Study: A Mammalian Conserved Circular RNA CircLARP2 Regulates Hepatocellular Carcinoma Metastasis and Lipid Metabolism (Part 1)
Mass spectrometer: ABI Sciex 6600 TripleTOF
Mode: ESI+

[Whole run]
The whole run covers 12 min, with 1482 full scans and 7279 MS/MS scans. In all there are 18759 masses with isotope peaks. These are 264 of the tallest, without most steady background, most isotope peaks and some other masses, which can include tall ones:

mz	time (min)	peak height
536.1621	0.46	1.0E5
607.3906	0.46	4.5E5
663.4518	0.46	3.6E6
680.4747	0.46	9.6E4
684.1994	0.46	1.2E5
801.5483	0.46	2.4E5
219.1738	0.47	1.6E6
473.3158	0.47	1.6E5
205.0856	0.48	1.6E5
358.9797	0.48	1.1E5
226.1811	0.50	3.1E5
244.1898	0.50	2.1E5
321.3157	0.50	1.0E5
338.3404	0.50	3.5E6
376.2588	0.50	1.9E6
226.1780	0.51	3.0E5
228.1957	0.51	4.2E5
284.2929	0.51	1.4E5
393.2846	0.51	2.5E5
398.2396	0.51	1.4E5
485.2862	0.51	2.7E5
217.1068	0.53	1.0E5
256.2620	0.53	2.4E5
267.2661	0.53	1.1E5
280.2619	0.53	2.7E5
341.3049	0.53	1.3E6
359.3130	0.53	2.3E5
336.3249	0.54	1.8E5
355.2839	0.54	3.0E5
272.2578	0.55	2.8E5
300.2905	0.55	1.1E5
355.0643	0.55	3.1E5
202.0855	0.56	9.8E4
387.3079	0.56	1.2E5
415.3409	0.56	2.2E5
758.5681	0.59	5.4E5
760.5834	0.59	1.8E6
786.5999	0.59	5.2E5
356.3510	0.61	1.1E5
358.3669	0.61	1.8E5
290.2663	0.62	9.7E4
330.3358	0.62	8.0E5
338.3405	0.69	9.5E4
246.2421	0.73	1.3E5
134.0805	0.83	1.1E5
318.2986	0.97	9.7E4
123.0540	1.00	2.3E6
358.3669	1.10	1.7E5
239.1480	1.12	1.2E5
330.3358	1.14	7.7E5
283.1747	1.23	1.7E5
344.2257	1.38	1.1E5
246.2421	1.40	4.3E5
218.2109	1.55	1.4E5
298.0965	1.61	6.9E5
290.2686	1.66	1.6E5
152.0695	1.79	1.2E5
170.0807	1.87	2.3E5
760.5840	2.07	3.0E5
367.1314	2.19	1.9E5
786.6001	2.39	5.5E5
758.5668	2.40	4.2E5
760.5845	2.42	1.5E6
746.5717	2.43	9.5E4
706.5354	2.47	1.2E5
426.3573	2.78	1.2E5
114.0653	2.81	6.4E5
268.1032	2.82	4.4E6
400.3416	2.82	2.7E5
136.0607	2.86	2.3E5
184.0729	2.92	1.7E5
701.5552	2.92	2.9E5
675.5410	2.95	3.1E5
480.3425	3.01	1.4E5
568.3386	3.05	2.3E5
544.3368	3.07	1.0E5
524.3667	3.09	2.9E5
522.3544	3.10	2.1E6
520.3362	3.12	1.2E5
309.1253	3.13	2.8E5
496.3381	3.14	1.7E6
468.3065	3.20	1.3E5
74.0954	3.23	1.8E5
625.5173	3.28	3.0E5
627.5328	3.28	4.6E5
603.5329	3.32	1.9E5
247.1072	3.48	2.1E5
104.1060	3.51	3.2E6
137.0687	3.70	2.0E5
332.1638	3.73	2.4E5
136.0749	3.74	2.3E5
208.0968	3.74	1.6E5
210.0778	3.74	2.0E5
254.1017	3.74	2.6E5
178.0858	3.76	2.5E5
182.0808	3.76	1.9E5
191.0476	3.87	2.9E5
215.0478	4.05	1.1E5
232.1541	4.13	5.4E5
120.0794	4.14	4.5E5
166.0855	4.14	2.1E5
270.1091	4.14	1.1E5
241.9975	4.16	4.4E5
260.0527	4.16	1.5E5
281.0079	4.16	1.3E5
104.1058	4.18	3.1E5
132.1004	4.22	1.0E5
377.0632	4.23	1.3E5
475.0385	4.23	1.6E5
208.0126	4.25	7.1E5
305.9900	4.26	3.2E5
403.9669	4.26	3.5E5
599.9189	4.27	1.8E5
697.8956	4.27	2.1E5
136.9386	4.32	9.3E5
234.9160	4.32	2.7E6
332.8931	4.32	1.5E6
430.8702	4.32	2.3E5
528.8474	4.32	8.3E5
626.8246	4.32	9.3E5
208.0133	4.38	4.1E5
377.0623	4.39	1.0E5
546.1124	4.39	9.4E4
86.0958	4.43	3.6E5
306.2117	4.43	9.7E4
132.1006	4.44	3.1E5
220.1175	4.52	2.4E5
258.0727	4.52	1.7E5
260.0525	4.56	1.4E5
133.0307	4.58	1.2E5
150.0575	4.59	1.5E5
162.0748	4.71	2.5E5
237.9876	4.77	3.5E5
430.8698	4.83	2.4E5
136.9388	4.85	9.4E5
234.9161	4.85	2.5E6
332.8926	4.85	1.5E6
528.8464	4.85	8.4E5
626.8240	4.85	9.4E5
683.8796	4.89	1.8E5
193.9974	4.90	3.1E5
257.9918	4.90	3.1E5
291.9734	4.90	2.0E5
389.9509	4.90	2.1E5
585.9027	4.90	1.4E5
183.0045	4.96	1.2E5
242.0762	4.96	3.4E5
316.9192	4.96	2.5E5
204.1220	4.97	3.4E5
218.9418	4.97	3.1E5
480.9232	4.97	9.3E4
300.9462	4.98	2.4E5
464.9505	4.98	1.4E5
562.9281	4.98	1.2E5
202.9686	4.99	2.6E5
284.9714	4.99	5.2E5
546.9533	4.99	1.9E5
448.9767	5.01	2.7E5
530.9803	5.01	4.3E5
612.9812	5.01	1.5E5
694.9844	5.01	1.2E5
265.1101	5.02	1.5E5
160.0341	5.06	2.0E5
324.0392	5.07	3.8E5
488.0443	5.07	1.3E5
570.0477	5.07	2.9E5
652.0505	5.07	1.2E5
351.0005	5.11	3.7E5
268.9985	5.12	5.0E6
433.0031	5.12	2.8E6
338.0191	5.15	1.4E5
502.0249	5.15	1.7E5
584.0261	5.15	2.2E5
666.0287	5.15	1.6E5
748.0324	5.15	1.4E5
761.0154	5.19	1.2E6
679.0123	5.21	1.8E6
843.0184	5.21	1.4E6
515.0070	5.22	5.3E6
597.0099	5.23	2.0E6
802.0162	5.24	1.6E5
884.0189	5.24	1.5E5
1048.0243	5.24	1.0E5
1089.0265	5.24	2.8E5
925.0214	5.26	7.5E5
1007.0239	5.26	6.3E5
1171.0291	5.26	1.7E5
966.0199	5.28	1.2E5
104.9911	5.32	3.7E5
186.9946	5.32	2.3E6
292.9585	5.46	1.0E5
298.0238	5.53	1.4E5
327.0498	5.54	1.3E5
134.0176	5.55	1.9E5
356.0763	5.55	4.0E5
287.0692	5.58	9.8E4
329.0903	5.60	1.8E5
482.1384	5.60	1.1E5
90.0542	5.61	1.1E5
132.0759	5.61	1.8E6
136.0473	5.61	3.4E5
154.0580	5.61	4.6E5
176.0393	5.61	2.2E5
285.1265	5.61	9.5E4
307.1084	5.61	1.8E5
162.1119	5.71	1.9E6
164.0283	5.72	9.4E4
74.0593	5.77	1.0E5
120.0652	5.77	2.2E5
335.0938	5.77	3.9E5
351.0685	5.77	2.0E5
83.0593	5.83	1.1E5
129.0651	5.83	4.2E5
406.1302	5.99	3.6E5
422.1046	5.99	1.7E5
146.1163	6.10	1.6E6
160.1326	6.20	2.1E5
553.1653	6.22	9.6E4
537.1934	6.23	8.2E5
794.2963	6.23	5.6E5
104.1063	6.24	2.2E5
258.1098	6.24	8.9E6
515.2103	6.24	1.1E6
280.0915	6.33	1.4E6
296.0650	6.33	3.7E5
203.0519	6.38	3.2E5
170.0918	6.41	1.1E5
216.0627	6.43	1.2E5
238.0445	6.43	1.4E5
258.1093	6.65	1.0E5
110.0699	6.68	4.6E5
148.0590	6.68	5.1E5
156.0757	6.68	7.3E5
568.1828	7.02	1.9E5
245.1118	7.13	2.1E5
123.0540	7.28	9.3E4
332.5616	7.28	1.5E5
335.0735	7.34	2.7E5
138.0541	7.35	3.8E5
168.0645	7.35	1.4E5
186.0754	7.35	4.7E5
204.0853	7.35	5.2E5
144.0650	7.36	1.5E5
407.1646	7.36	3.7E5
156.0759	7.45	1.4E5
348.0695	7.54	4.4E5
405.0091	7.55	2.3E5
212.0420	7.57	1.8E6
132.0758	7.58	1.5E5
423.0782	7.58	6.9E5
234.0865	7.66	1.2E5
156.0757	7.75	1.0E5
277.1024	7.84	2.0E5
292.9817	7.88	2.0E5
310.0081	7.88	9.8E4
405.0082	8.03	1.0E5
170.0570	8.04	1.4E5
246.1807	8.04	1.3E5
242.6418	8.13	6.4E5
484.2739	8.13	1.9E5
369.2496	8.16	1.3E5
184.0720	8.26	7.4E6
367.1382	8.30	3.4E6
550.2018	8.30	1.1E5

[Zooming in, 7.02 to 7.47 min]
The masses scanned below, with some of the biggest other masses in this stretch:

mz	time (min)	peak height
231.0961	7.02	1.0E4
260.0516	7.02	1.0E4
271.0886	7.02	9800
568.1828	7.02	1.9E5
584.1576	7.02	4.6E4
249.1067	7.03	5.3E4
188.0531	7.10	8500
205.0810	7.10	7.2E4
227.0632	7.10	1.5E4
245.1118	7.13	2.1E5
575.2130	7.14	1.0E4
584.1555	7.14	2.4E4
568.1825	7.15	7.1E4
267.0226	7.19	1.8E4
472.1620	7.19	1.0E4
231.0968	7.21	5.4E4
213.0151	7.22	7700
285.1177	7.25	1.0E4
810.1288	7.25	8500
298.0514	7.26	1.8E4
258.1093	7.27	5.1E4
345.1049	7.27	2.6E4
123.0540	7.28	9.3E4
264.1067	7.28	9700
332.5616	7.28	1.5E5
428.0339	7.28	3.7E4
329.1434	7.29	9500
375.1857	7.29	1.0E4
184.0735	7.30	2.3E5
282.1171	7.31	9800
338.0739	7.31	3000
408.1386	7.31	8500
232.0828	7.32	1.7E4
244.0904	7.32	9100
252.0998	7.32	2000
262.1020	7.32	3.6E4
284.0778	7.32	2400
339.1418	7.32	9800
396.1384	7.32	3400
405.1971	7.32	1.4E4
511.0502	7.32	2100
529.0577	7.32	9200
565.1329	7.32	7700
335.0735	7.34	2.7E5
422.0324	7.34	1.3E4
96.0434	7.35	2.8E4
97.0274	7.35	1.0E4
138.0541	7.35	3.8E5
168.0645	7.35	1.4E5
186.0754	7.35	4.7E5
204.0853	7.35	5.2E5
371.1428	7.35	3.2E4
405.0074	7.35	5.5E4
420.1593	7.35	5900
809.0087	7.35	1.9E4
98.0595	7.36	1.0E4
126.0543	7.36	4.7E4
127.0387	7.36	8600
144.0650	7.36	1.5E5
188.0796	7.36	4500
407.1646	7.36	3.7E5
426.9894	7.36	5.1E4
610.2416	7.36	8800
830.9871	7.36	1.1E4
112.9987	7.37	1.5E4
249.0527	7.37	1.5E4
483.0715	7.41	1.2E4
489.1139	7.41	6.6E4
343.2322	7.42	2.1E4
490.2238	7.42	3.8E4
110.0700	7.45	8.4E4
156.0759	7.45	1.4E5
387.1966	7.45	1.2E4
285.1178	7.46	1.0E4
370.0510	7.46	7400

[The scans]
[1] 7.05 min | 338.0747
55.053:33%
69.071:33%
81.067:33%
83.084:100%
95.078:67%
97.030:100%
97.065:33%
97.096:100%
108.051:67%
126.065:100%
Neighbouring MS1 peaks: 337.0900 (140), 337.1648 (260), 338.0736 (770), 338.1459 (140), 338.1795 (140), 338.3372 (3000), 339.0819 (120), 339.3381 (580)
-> Tentative composition C10H17N3O8P+. The spectrum may be mixed.

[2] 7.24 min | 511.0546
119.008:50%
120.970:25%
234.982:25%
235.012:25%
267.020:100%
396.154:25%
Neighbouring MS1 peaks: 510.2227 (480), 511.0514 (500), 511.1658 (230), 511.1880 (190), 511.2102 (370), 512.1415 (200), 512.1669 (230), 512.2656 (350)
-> Ion formula C12H26NaO16P2+; adduct and structure open. This ion alone may not settle the call.

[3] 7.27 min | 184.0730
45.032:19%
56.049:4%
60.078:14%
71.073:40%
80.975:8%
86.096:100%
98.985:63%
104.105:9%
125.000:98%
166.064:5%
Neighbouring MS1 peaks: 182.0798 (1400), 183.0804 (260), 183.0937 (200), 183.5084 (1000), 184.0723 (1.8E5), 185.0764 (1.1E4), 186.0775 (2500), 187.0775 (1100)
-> Ion formula C5H15NO4P+; adduct and structure open.
Peak assignments:
45.032 C2H5O+
56.049 C3H6N+
80.975 H2O3P+
86.096 C5H12N+
98.985 H4O4P+
125.000 C2H6O4P+
166.064 C5H13NO3P+

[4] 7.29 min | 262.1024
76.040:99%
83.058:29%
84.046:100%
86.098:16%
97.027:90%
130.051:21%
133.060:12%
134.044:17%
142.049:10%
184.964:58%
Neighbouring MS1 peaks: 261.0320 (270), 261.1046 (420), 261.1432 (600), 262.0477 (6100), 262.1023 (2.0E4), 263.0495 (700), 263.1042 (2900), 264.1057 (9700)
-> C9H16N3O6+; most likely C9H15N3O6 as [M+H]+. No structure assigned. Class: Carboxylic acids and derivatives. A better scan would help confirm this.
Peak assignments:
76.040 C2H6NO2+
86.098 C5H12N+
130.051 C5H8NO3+
133.060 C4H9N2O3+
134.044 C4H8NO4+
142.049 C6H8NO3+
Ranked candidates for C9H15N3O6 [M+H]+:
NC(CCC(=O)NCC(=O)NCC(=O)O)C(=O)O: 0.17
not listed: 0.83

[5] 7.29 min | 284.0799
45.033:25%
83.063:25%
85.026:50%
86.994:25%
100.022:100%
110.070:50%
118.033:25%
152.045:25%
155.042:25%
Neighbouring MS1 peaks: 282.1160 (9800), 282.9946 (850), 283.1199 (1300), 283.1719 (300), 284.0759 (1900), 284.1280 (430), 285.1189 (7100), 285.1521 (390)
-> [M+H]+ of C9H17NO7S; best candidate, uncertain: O=C(O)C1CSC(C(O)C(O)C(O)C(O)CO)N1.
Peak assignments:
45.033 C2H5O+
100.022 C4H6NS+
118.033 C4H8NOS+
Ranked candidates for C9H17NO7S [M+H]+:
O=C(O)C1CSC(C(O)C(O)C(O)C(O)CO)N1: 0.60
not listed: 0.40

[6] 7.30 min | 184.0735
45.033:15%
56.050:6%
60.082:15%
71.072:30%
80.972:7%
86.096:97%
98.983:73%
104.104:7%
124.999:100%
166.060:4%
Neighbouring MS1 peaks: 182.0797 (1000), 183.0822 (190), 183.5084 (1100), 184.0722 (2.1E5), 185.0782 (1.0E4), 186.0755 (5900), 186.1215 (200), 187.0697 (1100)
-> Ion formula C5H15NO4P+; adduct and structure open.
Peak assignments:
45.033 C2H5O+
56.050 C3H6N+
60.082 C3H10N+
80.972 H2O3P+
86.096 C5H12N+
98.983 H4O4P+
124.999 C2H6O4P+

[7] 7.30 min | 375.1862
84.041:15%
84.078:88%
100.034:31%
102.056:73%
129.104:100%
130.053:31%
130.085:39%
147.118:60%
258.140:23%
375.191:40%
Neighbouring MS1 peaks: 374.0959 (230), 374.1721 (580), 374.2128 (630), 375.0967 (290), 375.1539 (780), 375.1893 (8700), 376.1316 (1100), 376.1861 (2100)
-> C15H27N4O7+; most likely C15H26N4O7 as [M+H]+. No structure assigned.

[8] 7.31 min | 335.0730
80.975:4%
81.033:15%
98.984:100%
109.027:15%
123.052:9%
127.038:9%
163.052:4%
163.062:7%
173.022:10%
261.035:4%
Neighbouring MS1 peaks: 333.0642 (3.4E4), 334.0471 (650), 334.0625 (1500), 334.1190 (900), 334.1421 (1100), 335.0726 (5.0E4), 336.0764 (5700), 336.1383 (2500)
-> C9H20O11P+; most likely C9H19O11P as [M+H]+. No structure assigned. Class: Glycerophospholipids.
Peak assignments:
80.975 H2O3P+
81.033 C5H5O+
98.984 H4O4P+
109.027 C6H5O2+
127.038 C6H7O3+
173.022 C3H10O6P+
261.035 C6H14O9P+
Ranked candidates for C9H19O11P [M+H]+:
Glycerylphosphoinositol, O=P(O)(OCC(O)CO)OC1C(O)C(O)C(O)C(O)C1O: 0.39
O=P(O)(OCC(O)CO)OC1OC(CO)C(O)C(O)C1O: 0.04
O=P(O)(OC(CO)CO)OC1C(O)C(O)C(O)C(O)C1O (in silico): 0.03
not listed: 0.54

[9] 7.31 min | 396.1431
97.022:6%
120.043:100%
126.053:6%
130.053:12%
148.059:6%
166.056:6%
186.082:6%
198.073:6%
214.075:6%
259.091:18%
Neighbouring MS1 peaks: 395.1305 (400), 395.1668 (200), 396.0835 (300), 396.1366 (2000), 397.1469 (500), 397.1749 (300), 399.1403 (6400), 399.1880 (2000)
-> Tentative composition C17H22N3O8+. A better scan would help confirm this.
Peak assignments:
120.043 C7H6NO+
126.053 C6H8NO2+
259.091 C10H15N2O6+
Ranked candidates for C17H21N3O8 [M+H]+:
Nc1ccc(C(=O)NC(CCC(=O)O)C(=O)NC(CCC(=O)O)C(=O)O)cc1: 0.14
Nc1ccc(C(=O)NC(CCC(=O)NC(CCC(=O)O)C(=O)O)C(=O)O)cc1 (in silico): 0.05
not listed: 0.81

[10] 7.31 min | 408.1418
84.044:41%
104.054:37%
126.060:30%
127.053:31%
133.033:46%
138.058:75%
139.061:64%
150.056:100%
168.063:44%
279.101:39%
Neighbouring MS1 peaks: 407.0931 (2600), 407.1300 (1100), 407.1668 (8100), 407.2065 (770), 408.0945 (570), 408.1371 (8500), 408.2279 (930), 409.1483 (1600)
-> C15H26N3O8S+; most likely C15H25N3O8S as [M+H]+. No structure assigned.
Peak assignments:
84.044 C4H6NO+
104.054 C4H10NS+
133.033 C5H9O2S+
138.058 C4H12NO2S+
139.061 C4H11O5+
150.056 C8H8NO2+
279.101 C10H19N2O5S+
Ranked candidates for C15H25N3O8S [M+H]+:
gamma-Glutamyl-gamma-glutamyl-methionine, CSCCC(NC(=O)CCC(NC(=O)CCC(N)C(=O)O)C(=O)O)C(=O)O: 0.22
Glu-Glu-Met, CSCCC(NC(=O)C(CCC(=O)O)NC(=O)C(N)CCC(=O)O)C(=O)O: 0.09
CSCCC(NC(=O)C(CCC(=O)O)NC(=O)CCC(N)C(=O)O)C(=O)O (in silico): 0.05
not listed: 0.64

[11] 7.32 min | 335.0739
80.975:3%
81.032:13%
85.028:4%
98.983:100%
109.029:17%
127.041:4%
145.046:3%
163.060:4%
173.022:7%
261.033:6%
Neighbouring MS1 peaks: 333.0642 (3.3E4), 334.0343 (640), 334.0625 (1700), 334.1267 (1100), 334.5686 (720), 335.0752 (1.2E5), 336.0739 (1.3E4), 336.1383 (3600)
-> C9H20O11P+; most likely C9H19O11P as [M+H]+. No structure assigned. Class: Glycerophospholipids.
Peak assignments:
85.028 C4H5O2+
98.983 H4O4P+
109.029 C6H5O2+
173.022 C3H10O6P+
Ranked candidates for C9H19O11P [M+H]+:
Glycerylphosphoinositol, O=P(O)(OCC(O)CO)OC1C(O)C(O)C(O)C(O)C1O: 0.39
O=P(O)(OCC(O)CO)OC1OC(CO)C(O)C(O)C1O: 0.04
O=P(O)(OC(CO)CO)OC1C(O)C(O)C(O)C(O)C1O (in silico): 0.03
not listed: 0.54

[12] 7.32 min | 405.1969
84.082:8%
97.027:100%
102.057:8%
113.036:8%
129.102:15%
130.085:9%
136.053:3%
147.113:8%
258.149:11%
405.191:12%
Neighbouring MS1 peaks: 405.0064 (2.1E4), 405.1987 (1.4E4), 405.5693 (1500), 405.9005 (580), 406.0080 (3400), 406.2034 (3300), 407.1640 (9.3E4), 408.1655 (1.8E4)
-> Low-mass fragments fit 84.082 C5H10N+. Formula candidates: C16H29N4O8+ 0.20. The spectrum may be mixed.

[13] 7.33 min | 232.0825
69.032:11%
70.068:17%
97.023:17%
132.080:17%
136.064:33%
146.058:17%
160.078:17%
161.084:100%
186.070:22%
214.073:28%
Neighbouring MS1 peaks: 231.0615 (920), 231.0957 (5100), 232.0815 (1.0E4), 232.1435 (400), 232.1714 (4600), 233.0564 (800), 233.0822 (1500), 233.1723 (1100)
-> Tentative composition C10H10N5O2+. This ion alone may not settle the call.

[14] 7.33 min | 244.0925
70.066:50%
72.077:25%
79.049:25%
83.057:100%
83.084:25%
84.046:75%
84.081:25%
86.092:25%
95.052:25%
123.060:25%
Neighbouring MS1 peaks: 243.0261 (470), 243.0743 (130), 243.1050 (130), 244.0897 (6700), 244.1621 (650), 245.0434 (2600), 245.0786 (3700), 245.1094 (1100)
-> Tentative composition C9H14N3O5+. This ion alone may not settle the call.

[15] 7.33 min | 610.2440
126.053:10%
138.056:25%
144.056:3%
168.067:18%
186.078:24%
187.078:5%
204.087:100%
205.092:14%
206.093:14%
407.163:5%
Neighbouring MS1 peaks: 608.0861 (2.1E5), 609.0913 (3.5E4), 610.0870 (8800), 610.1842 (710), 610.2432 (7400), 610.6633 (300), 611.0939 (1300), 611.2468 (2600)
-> Tentative composition C24H40N3O15+. The spectrum may be mixed.
Peak assignments:
126.053 C6H8NO2+
204.087 C8H14NO5+
Ranked candidates for C24H39N3O15 [M+H]+:
CC(=O)NC1C(OC2C(CO)OC(OC3C4COC(O4)C(NC(C)=O)C3O)C(NC(C)=O)C2O)OC(CO)C(O)C1O: 0.26
CC(=O)NC1C(OC2C(CO)OC(OC3C(CO)OC4OC(C)=NC4C3O)C(NC(C)=O)C2O)OC(CO)C(O)C1O: 0.10
CC(=O)NC1C2OCC3OC(OCC4OC(OCC(O2)C(O)C1O)C(NC(C)=O)C(O)C4O)C(NC(C)=O)C(O)C3O: 0.09
not listed: 0.55

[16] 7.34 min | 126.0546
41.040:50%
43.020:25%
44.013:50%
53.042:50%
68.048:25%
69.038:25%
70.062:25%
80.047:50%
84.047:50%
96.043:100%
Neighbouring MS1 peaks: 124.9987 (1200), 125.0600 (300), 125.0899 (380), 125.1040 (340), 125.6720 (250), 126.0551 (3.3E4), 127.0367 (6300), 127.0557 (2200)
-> Ion formula C6H8NO2+; adduct and structure open.

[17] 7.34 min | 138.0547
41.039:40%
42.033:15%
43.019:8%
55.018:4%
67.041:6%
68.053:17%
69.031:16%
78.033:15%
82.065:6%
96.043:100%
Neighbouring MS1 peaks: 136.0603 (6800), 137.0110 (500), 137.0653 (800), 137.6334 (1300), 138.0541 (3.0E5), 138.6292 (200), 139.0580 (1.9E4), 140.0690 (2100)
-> Ion formula C7H8NO2+; adduct and structure open. Some main peaks are unassigned, so the spectrum may be mixed.

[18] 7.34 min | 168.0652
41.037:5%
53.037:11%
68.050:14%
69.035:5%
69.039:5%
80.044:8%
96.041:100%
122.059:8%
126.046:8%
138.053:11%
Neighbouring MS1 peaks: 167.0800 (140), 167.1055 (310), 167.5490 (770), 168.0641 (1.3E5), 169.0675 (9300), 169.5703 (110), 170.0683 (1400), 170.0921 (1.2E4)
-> Ion formula C8H10NO3+; adduct and structure open. Some main peaks are unassigned, so the spectrum may be mixed.

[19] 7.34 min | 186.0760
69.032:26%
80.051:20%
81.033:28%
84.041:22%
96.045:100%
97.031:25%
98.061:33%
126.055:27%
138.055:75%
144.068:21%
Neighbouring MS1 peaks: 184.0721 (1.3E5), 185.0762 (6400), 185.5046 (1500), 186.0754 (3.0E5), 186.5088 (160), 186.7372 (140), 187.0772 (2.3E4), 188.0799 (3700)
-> Ion formula C8H12NO4+; adduct and structure open.
Peak assignments:
69.032 C4H5O+
80.051 C5H6N+
81.033 C5H5O+
96.045 C5H6NO+
98.061 C5H8NO+
126.055 C6H8NO2+
138.055 C7H8NO2+

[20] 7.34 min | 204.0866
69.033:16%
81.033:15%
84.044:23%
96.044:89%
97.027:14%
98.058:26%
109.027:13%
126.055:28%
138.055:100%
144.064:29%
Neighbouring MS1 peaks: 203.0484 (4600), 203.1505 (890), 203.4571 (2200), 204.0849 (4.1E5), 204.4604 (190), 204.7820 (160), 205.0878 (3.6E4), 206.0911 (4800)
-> Ion formula C8H14NO5+; adduct and structure open. Class: Organooxygen compounds.
Peak assignments:
69.033 C4H5O+
81.033 C5H5O+
84.044 C4H6NO+
96.044 C5H6NO+
97.027 C5H5O2+
109.027 C6H5O2+
126.055 C6H8NO2+
138.055 C7H8NO2+
144.064 C6H10NO3+

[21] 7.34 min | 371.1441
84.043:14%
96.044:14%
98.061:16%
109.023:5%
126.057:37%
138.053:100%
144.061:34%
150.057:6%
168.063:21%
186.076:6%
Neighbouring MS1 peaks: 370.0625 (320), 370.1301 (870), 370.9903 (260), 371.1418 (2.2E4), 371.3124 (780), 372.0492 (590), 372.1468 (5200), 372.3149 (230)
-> C16H23N2O8+; most likely C16H22N2O8 as [M+H]+. No structure assigned.
Peak assignments:
84.043 C4H6NO+
96.044 C5H6NO+
98.061 C5H8NO+
186.076 C8H12NO4+

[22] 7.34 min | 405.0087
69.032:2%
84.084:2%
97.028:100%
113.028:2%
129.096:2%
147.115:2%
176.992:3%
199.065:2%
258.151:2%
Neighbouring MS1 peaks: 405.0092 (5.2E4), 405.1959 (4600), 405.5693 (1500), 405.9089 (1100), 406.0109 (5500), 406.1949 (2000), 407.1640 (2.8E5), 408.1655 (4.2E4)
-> [M+H]+ of C9H14N2O12P2: Uridine 5'-diphosphate, O=c1ccn(C2OC(COP(=O)(O)OP(=O)(O)O)C(O)C2O)c(=O)[nH]1, or an isomer much like it. Class: Pyrimidine nucleotides.
Peak assignments:
97.028 C5H5O2+

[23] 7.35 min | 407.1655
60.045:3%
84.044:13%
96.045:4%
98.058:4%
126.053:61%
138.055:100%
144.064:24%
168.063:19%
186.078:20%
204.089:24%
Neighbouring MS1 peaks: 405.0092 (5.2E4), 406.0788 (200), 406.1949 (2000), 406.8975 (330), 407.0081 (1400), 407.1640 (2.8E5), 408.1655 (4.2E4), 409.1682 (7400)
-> Comes out with scan 20, and the two masses fit one molecule, C8H13NO5, as [M+H]+ there and [2M+H]+ here. Without that clue: [M+H-H2O]+ of C16H28N2O11; best candidate, uncertain: NAGOS-2, CC(=O)NC1C(O)OC(CO)C(OC2OC(CO)C(O)C(O)C2NC(C)=O)C1O. Class: Organooxygen compounds.
Peak assignments:
84.044 C4H6NO+
126.053 C6H8NO2+
138.055 C7H8NO2+
144.064 C6H10NO3+
Ranked candidates for C16H28N2O11 [M+H-H2O]+:
NAGOS-2, CC(=O)NC1C(O)OC(CO)C(OC2OC(CO)C(O)C(O)C2NC(C)=O)C1O: 0.69
GlcpNAc-(1->3)-GalpNAc, CC(=O)NC1C(OC2C(O)C(CO)OC(O)C2NC(C)=O)OC(CO)C(O)C1O: 0.07
CC(=O)NC1C(O)OC(COC2OC(CO)C(O)C(O)C2NC(C)=O)C(O)C1O: 0.03
not listed: 0.21

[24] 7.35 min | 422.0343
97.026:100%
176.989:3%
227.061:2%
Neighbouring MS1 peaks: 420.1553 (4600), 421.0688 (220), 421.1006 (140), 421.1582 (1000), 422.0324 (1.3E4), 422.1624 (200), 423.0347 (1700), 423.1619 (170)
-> Comes out with scan 22, and the two masses fit one molecule, C9H14N2O12P2, as [M+H]+ there and [M+NH4]+ here. Likely Uridine 5'-diphosphate, O=c1ccn(C2OC(COP(=O)(O)OP(=O)(O)O)C(O)C2O)c(=O)[nH]1 (C9H14N2O12P2, [M+NH4]+). Class: Pyrimidine nucleotides.
Ranked candidates for C9H14N2O12P2 [M+NH4]+:
Uridine 5'-diphosphate, O=c1ccn(C2OC(COP(=O)(O)OP(=O)(O)O)C(O)C2O)c(=O)[nH]1: 0.87
not listed: 0.13

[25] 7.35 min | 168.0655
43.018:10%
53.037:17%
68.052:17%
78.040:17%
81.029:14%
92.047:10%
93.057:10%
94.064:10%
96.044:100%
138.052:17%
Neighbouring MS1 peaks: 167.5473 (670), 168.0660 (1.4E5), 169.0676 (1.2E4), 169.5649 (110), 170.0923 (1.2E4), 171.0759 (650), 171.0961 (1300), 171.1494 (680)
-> Appears at about the same time as scan 23, whose fragments include this mass, so it may be a piece broken off in the ion source. From this scan alone: Ion formula C8H10NO3+; adduct and structure open.
Peak assignments:
43.018 C2H3O+
53.037 C4H5+
94.064 C6H8N+
96.044 C5H6NO+

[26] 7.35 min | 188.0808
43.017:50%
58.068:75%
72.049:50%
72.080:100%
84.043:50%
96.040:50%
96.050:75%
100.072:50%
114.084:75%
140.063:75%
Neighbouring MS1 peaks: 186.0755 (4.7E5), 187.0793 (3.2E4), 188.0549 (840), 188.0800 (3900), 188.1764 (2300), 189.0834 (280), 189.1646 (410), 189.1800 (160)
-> Low-mass fragments fit 72.080 C4H10N+, 43.017 C2H3O+. The spectrum may be mixed.

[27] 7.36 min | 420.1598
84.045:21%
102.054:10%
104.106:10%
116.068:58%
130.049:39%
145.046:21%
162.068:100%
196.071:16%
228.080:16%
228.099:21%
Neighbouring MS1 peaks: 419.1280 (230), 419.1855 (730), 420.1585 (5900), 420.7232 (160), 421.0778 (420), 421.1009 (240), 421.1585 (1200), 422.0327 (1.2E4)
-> Low-mass fragments fit 104.106 C5H14NO+, 102.054 C4H8NO2+, 84.045 C4H6NO+. Possible markers: 84.045 (glutamate or glutamine fragment).

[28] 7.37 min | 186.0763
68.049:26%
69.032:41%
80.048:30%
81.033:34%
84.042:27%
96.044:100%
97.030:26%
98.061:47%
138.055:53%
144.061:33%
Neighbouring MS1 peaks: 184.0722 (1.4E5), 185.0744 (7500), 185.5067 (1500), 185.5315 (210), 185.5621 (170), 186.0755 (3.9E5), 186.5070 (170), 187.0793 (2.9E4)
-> Elutes with scan 20, and together they fit one molecule, C8H13NO5, as [M+H]+ there and [M+H-H2O]+ here. So this ion is probably C8H12NO4+.
Peak assignments:
68.049 C4H6N+
69.032 C4H5O+
80.048 C5H6N+
81.033 C5H5O+
96.044 C5H6NO+
98.061 C5H8NO+
138.055 C7H8NO2+

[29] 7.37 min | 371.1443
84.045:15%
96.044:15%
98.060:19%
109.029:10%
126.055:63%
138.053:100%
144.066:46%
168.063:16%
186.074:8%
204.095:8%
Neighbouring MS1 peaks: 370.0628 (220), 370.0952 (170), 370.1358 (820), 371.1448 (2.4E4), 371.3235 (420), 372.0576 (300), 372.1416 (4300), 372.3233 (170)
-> C16H23N2O8+; most likely C16H22N2O8 as [M+H]+. No structure assigned.
Peak assignments:
84.045 C4H6NO+
96.044 C5H6NO+
98.060 C5H8NO+
109.029 C6H5O2+
126.055 C6H8NO2+
144.066 C6H10NO3+

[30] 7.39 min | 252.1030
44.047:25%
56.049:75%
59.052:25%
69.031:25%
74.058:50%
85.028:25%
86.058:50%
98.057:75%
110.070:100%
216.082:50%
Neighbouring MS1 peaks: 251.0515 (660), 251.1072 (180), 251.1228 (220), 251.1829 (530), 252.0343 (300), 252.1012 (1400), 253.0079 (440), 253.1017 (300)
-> Mass differences fit 2 H2O to 216.082. Low-mass fragments fit 56.049 C3H6N+.

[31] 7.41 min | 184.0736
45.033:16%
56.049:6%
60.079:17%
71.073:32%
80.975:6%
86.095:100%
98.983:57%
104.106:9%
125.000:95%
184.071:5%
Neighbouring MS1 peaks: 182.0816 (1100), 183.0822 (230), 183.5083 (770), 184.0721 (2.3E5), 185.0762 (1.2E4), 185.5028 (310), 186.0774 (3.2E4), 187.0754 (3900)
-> Ion formula C5H15NO4P+; adduct and structure open.
Peak assignments:
45.033 C2H5O+
56.049 C3H6N+
80.975 H2O3P+
98.983 H4O4P+
104.106 C5H14NO+
125.000 C2H6O4P+

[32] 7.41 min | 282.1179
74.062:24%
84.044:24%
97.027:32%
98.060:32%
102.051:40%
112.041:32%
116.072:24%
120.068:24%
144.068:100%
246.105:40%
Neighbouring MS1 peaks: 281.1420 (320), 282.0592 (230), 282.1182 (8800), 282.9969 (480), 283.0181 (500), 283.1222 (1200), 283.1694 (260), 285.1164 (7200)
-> Low-mass fragments fit 84.044 C4H6NO+. Possible markers: 84.044 (glutamate or glutamine fragment).

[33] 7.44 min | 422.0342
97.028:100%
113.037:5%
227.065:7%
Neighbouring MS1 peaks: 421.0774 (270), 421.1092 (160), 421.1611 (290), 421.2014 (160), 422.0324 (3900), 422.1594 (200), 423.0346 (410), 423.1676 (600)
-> Elutes with scan 22, and the two masses fit one molecule, C9H14N2O12P2, as [M+H]+ there and [M+NH4]+ here. Likely Uridine 5'-diphosphate, O=c1ccn(C2OC(COP(=O)(O)OP(=O)(O)O)C(O)C2O)c(=O)[nH]1 (C9H14N2O12P2, [M+NH4]+). Class: Pyrimidine nucleotides.
Peak assignments:
97.028 C5H5O2+
227.065 C9H11N2O5+
Ranked candidates for C9H14N2O12P2 [M+NH4]+:
Uridine 5'-diphosphate, O=c1ccn(C2OC(COP(=O)(O)OP(=O)(O)O)C(O)C2O)c(=O)[nH]1: 0.87
not listed: 0.13

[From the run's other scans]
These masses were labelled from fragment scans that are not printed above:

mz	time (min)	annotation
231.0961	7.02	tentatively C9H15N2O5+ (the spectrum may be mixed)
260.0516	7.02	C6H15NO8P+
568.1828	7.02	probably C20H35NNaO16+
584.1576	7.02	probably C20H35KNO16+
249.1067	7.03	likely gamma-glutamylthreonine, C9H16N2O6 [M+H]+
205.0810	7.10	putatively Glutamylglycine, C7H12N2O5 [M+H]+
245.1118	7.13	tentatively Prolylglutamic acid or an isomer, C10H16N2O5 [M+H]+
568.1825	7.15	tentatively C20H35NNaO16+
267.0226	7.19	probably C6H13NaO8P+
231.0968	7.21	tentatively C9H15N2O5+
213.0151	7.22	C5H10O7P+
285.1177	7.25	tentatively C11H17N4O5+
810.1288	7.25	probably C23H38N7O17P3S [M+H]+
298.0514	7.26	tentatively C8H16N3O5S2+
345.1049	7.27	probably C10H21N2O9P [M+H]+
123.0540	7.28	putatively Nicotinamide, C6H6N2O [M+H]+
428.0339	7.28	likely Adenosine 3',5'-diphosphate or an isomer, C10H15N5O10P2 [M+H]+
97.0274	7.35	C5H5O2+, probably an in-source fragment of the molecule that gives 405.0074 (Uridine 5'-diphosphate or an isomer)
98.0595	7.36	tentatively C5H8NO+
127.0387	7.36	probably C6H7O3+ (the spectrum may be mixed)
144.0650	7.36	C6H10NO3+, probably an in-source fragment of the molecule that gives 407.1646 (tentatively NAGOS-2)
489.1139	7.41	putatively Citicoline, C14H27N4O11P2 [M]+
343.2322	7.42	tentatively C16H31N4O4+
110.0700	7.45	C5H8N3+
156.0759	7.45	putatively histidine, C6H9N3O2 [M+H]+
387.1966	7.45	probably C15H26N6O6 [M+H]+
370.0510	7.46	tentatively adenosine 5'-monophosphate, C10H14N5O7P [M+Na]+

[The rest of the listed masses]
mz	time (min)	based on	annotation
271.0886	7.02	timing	probably [M+Na]+ of the molecule that gives 249.1067 (likely gamma-glutamylthreonine)
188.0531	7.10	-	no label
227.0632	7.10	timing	probably [M+Na]+ of the molecule that gives 205.0810 (putatively Glutamylglycine)
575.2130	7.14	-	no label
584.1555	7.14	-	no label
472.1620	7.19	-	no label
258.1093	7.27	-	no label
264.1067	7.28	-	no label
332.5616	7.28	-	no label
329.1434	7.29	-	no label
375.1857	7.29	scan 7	probably C15H26N4O7 [M+H]+
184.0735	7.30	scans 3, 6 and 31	C5H15NO4P+
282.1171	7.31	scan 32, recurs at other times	no label (perhaps background, or a peak's tail)
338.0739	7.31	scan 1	tentatively C10H17N3O8P+ (the spectrum may be mixed)
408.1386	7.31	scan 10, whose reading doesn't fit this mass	no label
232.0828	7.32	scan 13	tentatively C10H10N5O2+
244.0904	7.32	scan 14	tentatively C9H14N3O5+
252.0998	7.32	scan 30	no label
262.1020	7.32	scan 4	probably C9H15N3O6 [M+H]+
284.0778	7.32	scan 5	tentatively O=C(O)C1CSC(C(O)C(O)C(O)C(O)CO)N1, C9H17NO7S [M+H]+
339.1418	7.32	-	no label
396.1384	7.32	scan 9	tentatively C17H22N3O8+
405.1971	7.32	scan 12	no label
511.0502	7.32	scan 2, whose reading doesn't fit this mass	no label
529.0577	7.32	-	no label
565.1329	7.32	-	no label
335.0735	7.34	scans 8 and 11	probably C9H19O11P [M+H]+
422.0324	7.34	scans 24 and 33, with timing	probably [M+NH4]+ of the molecule that gives 405.0074 (Uridine 5'-diphosphate or an isomer)
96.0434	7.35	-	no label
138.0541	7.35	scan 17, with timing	C7H8NO2+, probably an in-source fragment of the molecule that gives 407.1646 (tentatively NAGOS-2)
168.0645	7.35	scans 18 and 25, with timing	C8H10NO3+, probably an in-source fragment of the molecule that gives 407.1646 (tentatively NAGOS-2)
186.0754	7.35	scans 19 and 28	C8H12NO4+
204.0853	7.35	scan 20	C8H14NO5+
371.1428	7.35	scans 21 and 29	probably C16H22N2O8 [M+H]+
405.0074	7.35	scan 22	Uridine 5'-diphosphate or an isomer, C9H14N2O12P2 [M+H]+
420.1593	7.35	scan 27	no label
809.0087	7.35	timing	probably [2M+H]+ of the molecule that gives 405.0074 (Uridine 5'-diphosphate or an isomer)
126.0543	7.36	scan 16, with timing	C6H8NO2+, probably an in-source fragment of the molecule that gives 407.1646 (tentatively NAGOS-2)
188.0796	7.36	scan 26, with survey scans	probably an isotope peak of 186.0754
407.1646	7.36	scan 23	tentatively NAGOS-2, C16H28N2O11 [M+H-H2O]+
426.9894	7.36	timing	probably [M+Na]+ of the molecule that gives 405.0074 (Uridine 5'-diphosphate or an isomer)
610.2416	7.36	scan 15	tentatively C24H40N3O15+ (the spectrum may be mixed)
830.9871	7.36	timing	probably [2M+Na]+ of the molecule that gives 405.0074 (Uridine 5'-diphosphate or an isomer)
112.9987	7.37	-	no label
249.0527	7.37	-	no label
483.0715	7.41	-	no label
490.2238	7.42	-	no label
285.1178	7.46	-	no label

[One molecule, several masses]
- At 7.03 min, 2 masses probably come from one molecule, likely gamma-glutamylthreonine (C9H16N2O6): 249.1067 [M+H]+ and 271.0886 [M+Na]+.
- At 7.10 min, 2 masses probably come from one molecule, putatively Glutamylglycine (C7H12N2O5): 205.0810 [M+H]+ and 227.0632 [M+Na]+.
- At 7.35 min, 6 masses probably come from one molecule, Uridine 5'-diphosphate or an isomer (C9H14N2O12P2): 405.0074 [M+H]+, 426.9894 [M+Na]+, 422.0324 [M+NH4]+, 809.0087 [2M+H]+, 830.9871 [2M+Na]+ and 97.0274 fragment.
- At 7.36 min, 5 masses probably come from one molecule, tentatively NAGOS-2 (C16H28N2O11): 407.1646 [M+H-H2O]+, 126.0543 fragment, 138.0541 fragment, 144.0650 fragment and 168.0645 fragment.